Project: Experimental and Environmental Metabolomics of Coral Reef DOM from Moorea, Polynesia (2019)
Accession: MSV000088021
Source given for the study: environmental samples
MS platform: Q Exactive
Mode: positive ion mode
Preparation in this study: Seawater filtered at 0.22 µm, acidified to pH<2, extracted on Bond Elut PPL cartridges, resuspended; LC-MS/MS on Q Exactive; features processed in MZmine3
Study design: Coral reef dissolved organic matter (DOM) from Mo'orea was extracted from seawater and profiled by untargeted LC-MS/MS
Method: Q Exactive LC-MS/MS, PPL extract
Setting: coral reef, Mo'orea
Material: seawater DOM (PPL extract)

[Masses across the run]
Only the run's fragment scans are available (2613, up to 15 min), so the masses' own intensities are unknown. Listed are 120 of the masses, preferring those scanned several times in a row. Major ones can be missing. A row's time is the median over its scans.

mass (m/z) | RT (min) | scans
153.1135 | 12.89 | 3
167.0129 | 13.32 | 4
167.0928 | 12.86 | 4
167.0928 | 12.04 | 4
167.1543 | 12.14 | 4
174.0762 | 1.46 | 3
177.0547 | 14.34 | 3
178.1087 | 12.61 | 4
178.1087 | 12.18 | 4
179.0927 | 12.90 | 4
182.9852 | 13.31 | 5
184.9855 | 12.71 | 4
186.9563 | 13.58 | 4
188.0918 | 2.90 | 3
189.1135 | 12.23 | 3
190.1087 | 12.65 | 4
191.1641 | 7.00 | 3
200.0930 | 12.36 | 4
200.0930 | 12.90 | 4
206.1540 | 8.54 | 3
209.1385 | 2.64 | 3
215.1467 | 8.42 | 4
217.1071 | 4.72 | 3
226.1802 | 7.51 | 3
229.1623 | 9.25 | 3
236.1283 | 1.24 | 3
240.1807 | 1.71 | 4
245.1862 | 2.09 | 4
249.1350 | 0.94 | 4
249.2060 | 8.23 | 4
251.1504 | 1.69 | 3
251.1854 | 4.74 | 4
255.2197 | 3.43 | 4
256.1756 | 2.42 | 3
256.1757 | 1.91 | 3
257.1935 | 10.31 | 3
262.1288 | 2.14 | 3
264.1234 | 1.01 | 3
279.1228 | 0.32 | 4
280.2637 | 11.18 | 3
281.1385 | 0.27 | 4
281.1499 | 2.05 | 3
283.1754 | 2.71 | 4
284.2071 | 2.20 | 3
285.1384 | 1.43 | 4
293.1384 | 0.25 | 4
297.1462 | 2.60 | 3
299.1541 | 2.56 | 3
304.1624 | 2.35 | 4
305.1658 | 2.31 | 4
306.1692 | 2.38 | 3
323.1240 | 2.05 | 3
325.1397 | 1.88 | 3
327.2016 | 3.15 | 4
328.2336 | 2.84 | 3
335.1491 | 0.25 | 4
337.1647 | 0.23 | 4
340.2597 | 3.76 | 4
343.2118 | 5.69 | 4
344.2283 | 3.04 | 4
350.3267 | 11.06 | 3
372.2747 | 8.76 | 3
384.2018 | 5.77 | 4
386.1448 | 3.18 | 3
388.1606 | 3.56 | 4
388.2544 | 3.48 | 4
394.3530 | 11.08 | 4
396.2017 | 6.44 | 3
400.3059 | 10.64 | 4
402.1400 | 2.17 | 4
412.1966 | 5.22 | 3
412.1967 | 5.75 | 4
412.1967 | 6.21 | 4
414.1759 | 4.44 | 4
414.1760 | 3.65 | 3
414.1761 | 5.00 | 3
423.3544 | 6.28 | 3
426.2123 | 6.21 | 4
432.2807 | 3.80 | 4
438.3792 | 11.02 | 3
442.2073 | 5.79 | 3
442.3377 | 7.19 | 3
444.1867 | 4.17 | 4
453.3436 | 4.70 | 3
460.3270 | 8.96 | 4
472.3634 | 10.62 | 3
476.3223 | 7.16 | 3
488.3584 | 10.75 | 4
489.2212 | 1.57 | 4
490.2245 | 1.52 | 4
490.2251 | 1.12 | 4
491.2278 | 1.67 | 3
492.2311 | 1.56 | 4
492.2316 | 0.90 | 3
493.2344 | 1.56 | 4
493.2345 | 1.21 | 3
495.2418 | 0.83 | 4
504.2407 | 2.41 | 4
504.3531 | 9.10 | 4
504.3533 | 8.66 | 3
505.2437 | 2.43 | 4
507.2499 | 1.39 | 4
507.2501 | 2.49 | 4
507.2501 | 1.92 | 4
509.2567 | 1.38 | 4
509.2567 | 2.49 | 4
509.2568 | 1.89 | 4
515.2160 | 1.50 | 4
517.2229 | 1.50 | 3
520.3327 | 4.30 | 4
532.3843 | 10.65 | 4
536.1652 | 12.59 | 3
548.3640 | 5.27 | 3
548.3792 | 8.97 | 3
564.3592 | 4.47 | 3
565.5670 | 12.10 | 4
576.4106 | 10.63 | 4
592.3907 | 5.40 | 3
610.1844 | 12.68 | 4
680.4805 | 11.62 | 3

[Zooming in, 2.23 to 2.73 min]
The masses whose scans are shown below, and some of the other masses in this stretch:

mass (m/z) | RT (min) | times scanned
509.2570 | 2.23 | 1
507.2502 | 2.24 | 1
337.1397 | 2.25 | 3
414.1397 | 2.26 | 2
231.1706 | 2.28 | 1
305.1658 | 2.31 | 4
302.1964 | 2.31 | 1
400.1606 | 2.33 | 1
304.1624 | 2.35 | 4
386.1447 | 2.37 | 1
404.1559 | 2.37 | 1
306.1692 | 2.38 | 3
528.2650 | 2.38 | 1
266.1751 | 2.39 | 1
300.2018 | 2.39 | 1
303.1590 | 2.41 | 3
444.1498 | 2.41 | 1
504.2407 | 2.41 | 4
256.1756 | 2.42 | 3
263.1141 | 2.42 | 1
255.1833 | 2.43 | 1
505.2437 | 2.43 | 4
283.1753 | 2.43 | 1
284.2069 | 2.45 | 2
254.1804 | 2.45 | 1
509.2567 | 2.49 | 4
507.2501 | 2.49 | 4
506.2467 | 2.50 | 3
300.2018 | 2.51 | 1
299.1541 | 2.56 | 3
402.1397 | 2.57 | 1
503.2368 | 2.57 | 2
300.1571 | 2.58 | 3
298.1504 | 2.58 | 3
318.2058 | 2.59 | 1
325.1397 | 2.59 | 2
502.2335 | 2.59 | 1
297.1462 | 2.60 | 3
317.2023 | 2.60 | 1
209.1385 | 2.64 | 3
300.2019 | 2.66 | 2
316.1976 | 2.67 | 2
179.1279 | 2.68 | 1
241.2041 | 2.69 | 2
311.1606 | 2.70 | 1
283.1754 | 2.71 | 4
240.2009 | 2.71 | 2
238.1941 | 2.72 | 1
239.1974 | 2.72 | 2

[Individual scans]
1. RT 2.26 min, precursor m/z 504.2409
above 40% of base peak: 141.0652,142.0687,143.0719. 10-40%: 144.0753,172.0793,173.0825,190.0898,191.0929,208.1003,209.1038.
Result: Fragments with one fitting formula: 173.0825 C9H9N4+.

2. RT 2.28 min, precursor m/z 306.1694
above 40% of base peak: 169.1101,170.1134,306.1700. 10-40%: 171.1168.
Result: Best ion formula, uncertain: C17H24NO4+. This scan alone may not settle the call.

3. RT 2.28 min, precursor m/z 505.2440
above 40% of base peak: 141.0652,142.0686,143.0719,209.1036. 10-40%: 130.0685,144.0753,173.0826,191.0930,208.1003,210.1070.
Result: Fragments with one fitting formula: 173.0826 C9H9N4+.

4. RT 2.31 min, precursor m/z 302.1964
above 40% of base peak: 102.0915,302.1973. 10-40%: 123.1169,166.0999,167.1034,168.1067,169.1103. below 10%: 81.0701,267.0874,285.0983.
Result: C15H28NO5+; most likely C15H27NO5 as [M+H]+. No structure assigned. Estimated probability 0.79.
Candidates for C15H27NO5 [M+H]+, with the chance of each: CCON1C(C)(C)CC(OC(=O)CCC(=O)O)CC1(C)C 13%; CC1(C)CC(OC(=O)CCC(=O)O)CC(C)(C)N1CCO 11%; CC(CC=O)CN(C(=O)OC(C)(C)C)C(=O)OC(C)(C)C 3%; none of these 73%
Annotated peaks: 81.0701: C6H9+; 102.0915: C5H12NO+; 123.1169: C9H15+; 166.0999: C10H14O2+•; 302.1973: C15H28NO5+ precursor

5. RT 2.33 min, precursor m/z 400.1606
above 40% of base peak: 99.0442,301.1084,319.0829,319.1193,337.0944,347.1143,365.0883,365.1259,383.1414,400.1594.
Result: The ion is C18H26NO9+. This scan alone may not settle the call.

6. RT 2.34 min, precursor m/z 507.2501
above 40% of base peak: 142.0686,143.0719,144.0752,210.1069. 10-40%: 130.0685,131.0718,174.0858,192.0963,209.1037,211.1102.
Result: No annotation.

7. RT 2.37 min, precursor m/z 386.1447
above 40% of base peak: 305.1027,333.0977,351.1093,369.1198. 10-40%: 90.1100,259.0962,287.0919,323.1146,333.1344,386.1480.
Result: C17H24NO9+; most likely C17H20O9 as [M+NH4]+. No structure assigned. Estimated probability 0.97.
Annotated peaks: 259.0962: C15H15O4+; 287.0919: C16H15O5+; 305.1027: C16H17O6+; 333.0977: C17H17O7+ loss of 2 H2O + NH3; 386.1480: C17H24NO9+ precursor

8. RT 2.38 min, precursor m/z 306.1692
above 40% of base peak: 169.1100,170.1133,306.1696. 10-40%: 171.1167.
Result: Best ion formula, uncertain: C17H24NO4+. This scan alone may not settle the call.

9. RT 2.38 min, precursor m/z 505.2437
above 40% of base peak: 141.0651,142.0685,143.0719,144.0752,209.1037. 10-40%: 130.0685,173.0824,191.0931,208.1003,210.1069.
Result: Fragments with one fitting formula: 173.0824 C9H9N4+.

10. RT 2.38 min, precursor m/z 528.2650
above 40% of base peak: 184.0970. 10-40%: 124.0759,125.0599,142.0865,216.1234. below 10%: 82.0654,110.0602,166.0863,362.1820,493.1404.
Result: Candidate ion formulas, none certain: C22H42NO13+ 0.88. Under C22H42NO13+: assigned ions: 362.1820 C16H28NO8+, 216.1234 C10H18NO4+, 184.0970 C9H14NO3+, 125.0599 C7H9O2+.

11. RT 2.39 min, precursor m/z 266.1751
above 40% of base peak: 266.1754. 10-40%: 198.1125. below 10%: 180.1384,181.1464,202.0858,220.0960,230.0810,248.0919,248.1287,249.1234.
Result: Best ion formula, uncertain: C15H24NO3+.

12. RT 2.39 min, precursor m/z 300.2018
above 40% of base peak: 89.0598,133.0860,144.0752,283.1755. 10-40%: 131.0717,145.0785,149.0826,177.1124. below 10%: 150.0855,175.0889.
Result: Tentatively Hexaethylene glycol, OCCOCCOCCOCCOCCOCCO (C12H26O7, [M+NH4]+). This scan alone may not settle the call. Estimated probability 0.52.
Candidates for C12H26O7 [M+NH4]+, with the chance of each: Hexaethylene glycol, OCCOCCOCCOCCOCCOCCO 52%; none of these 48%
Annotated peaks: 89.0598: C4H9O2+; 133.0860: C6H13O3+; 283.1755: C12H27O7+ loss of NH3

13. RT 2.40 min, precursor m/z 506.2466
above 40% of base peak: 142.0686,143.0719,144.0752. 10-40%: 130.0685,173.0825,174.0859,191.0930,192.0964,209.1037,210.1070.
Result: Fragments with one fitting formula: 173.0825 C9H9N4+.

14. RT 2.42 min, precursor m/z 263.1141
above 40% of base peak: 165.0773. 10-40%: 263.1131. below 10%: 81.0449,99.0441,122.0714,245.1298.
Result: Best ion formula, uncertain: C12H15N4O3+. Estimated probability 0.59.
Annotated peaks: 122.0714: C6H8N3+; 165.0773: C7H9N4O+ loss of C5H6O2; 263.1131: C12H15N4O3+ precursor

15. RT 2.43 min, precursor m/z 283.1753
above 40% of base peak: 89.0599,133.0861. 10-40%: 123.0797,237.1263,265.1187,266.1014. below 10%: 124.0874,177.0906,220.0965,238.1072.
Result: Elutes with scan 12, and the two masses fit one molecule, C12H26O7, as [M+NH4]+ there and [M+H]+ here. From this scan alone: Fragments with one fitting formula: 133.0861 C6H13O3+, 124.0874 C6H10N3+, 89.0599 C4H9O2+. Candidate ion formulas, none certain: C12H27O7+ 0.08. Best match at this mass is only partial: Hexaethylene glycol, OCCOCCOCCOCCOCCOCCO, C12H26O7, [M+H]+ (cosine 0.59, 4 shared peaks).

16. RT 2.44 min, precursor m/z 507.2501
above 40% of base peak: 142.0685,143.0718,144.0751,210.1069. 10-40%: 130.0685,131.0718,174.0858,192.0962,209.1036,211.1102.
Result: No confident match or formula.

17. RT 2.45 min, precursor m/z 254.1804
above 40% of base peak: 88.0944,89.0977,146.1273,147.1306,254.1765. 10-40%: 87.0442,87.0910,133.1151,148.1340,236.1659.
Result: Unknown.

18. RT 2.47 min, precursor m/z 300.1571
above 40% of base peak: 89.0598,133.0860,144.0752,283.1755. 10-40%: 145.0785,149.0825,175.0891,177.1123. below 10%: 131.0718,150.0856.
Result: The ion is C16H23NNaO3+. This ion alone may not settle the call. Estimated probability 0.94.

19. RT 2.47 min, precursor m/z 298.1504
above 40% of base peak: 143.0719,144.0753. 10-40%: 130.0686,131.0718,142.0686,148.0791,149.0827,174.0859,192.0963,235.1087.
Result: Fragments with one fitting formula: 149.0827 C7H9N4+.

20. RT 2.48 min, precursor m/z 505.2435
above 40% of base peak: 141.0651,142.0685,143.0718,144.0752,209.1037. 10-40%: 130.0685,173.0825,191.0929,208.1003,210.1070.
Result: Fragments with one fitting formula: 173.0825 C9H9N4+.

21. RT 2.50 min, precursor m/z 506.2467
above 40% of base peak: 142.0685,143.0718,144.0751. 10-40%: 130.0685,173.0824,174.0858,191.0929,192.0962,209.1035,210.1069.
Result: Fragments with one fitting formula: 173.0824 C9H9N4+.

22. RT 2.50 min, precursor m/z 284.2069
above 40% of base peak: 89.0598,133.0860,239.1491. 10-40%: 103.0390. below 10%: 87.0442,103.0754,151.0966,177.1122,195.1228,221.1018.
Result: Tentatively 3,6,9,12,15-Pentaoxaheptadecan-1-ol, CCOCCOCCOCCOCCOCCO (C12H26O6, [M+NH4]+). Estimated probability 0.53. Likely class: Organooxygen compounds.
Candidates for C12H26O6 [M+NH4]+, with the chance of each: 3,6,9,12,15-Pentaoxaheptadecan-1-ol, CCOCCOCCOCCOCCOCCO 53%; none of these 47%
Annotated peaks: 89.0598: C4H9O2+; 103.0390: C4H7O3+; 133.0860: C6H13O3+; 151.0966: C6H15O4+; 239.1491: C10H23O6+ loss of C2H7N

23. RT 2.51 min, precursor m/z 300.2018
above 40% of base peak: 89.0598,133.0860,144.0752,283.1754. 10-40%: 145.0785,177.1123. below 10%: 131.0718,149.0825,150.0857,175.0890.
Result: [M+NH4]+ of C12H26O7, probably Hexaethylene glycol, OCCOCCOCCOCCOCCOCCO. Estimated probability 0.85. Likely class: Organooxygen compounds. This scan alone may not settle the call.
Candidates for C12H26O7 [M+NH4]+, with the chance of each: Hexaethylene glycol, OCCOCCOCCOCCOCCOCCO 85%; none of these 15%
Annotated peaks: 89.0598: C4H9O2+ from *CCOCCO; 133.0860: C6H13O3+ from *CCOCCOCCO; 283.1754: C12H27O7+ loss of NH3

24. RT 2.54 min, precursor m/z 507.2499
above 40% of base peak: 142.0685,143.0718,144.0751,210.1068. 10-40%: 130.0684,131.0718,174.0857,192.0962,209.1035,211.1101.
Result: No annotation.

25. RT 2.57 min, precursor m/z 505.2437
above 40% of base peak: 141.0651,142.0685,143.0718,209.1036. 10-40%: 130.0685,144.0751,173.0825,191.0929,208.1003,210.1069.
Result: Fragments with one fitting formula: 173.0825 C9H9N4+.

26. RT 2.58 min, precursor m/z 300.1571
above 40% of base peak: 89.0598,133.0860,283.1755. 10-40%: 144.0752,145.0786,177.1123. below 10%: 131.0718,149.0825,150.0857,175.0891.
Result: Best ion formula, uncertain: C16H23NNaO3+. This ion alone may not settle the call. Estimated probability 0.70.

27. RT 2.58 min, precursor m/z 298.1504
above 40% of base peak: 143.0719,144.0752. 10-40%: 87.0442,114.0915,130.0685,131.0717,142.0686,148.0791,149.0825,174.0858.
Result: Fragments with one fitting formula: 149.0825 C7H9N4+, 114.0915 C6H12NO+, 87.0442 C4H7O2+.

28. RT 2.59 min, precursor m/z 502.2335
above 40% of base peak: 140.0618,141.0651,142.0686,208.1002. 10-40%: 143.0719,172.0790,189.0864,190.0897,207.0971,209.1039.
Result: No annotation.

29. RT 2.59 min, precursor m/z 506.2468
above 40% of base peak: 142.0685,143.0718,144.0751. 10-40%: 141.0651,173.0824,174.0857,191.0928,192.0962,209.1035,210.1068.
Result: Fragments with one fitting formula: 173.0824 C9H9N4+.

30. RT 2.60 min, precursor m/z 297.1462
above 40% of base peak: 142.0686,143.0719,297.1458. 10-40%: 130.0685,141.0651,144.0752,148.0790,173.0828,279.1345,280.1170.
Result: Best ion formula, uncertain: C17H22NaO3+. This ion alone may not settle the call. Some main peaks are unassigned, so the spectrum may be mixed.

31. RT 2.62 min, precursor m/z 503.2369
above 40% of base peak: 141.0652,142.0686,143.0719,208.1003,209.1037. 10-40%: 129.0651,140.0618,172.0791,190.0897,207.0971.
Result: Unknown.

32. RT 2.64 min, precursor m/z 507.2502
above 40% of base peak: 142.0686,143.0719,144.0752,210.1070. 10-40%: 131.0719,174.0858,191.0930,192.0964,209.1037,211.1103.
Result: Unknown.

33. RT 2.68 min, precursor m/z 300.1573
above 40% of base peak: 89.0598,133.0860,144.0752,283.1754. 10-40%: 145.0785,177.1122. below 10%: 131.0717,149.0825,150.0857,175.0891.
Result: Best ion formula, uncertain: C16H23NNaO3+. This ion alone may not settle the call. Estimated probability 0.57.

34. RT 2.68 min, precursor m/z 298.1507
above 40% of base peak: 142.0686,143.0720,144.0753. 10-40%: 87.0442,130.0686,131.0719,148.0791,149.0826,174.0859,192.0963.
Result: Fragments with one fitting formula: 149.0826 C7H9N4+, 87.0442 C4H7O2+.

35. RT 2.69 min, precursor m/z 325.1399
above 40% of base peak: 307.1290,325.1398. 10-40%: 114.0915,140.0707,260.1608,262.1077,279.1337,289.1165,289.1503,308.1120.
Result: Best ion formula, uncertain: C15H21N2O6+. Estimated probability 0.69.
Annotated peaks: 114.0915: C6H12NO+; 140.0707: C7H10NO2+; 262.1077: C14H16NO4+ loss of CH5NO2; 279.1337: C14H19N2O4+ loss of CH2O2; 307.1290: C15H19N2O5+ loss of H2O; 325.1398: C15H21N2O6+ precursor

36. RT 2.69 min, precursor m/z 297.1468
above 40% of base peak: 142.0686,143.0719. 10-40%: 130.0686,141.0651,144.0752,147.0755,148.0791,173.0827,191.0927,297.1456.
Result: Fragments with one fitting formula: 173.0827 C9H9N4+.

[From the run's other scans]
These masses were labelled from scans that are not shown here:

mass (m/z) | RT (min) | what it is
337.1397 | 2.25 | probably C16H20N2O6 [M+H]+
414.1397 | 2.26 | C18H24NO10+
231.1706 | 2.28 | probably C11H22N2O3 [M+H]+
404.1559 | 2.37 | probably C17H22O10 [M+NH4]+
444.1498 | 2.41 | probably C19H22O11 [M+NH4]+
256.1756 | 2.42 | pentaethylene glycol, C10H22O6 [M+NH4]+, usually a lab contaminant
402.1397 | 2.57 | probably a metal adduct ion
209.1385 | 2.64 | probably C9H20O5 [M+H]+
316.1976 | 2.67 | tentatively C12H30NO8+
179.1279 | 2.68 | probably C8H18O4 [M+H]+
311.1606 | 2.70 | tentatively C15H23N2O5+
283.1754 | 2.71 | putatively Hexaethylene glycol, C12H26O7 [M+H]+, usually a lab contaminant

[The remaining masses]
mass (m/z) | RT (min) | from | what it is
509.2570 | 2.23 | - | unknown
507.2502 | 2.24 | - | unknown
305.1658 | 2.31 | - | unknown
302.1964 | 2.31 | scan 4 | probably C15H27NO5 [M+H]+
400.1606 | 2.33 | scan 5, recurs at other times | probably C18H26NO9+ (perhaps background, or a peak's tail)
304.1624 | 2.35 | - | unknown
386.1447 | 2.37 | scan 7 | probably C17H20O9 [M+NH4]+
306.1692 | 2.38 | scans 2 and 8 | tentatively C17H24NO4+
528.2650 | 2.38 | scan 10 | unknown
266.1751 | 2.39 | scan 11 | tentatively C15H24NO3+
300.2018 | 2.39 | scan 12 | tentatively Hexaethylene glycol, C12H26O7 [M+NH4]+, usually a lab contaminant
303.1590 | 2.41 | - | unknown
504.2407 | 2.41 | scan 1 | unknown
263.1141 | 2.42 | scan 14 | tentatively C12H15N4O3+
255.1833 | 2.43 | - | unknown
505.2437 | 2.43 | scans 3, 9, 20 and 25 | unknown
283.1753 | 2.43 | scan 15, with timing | probably [M+H]+ of the molecule that gives 300.2018 (likely Hexaethylene glycol), usually a lab contaminant
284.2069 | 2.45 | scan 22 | tentatively 3,6,9,12,15-Pentaoxaheptadecan-1-ol, C12H26O6 [M+NH4]+, usually a lab contaminant
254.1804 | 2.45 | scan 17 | unknown
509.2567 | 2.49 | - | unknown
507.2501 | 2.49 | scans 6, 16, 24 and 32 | unknown
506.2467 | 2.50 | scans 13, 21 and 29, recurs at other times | unknown (perhaps background, or a peak's tail)
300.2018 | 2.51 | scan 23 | likely Hexaethylene glycol, C12H26O7 [M+NH4]+, usually a lab contaminant
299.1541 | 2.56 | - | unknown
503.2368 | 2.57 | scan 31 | unknown
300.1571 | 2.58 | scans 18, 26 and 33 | probably C16H23NNaO3+
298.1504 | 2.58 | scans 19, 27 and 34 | unknown
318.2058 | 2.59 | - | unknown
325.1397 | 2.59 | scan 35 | tentatively C15H21N2O6+
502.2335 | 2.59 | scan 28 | unknown
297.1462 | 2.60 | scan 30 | tentatively C17H22NaO3+ (the spectrum may be mixed)
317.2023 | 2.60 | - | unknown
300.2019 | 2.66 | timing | probably [M+NH4]+ of the molecule that gives 283.1754 (putatively Hexaethylene glycol), usually a lab contaminant
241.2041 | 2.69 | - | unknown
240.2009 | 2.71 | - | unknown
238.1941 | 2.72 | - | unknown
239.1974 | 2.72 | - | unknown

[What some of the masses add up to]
- At 2.51 min, 2 masses probably come from one molecule, likely Hexaethylene glycol (C12H26O7), usually a lab contaminant: 300.2018 [M+NH4]+ and 283.1753 [M+H]+.
- At 2.71 min, 2 masses probably come from one molecule, putatively Hexaethylene glycol (C12H26O7), usually a lab contaminant: 283.1754 [M+H]+ and 300.2019 [M+NH4]+.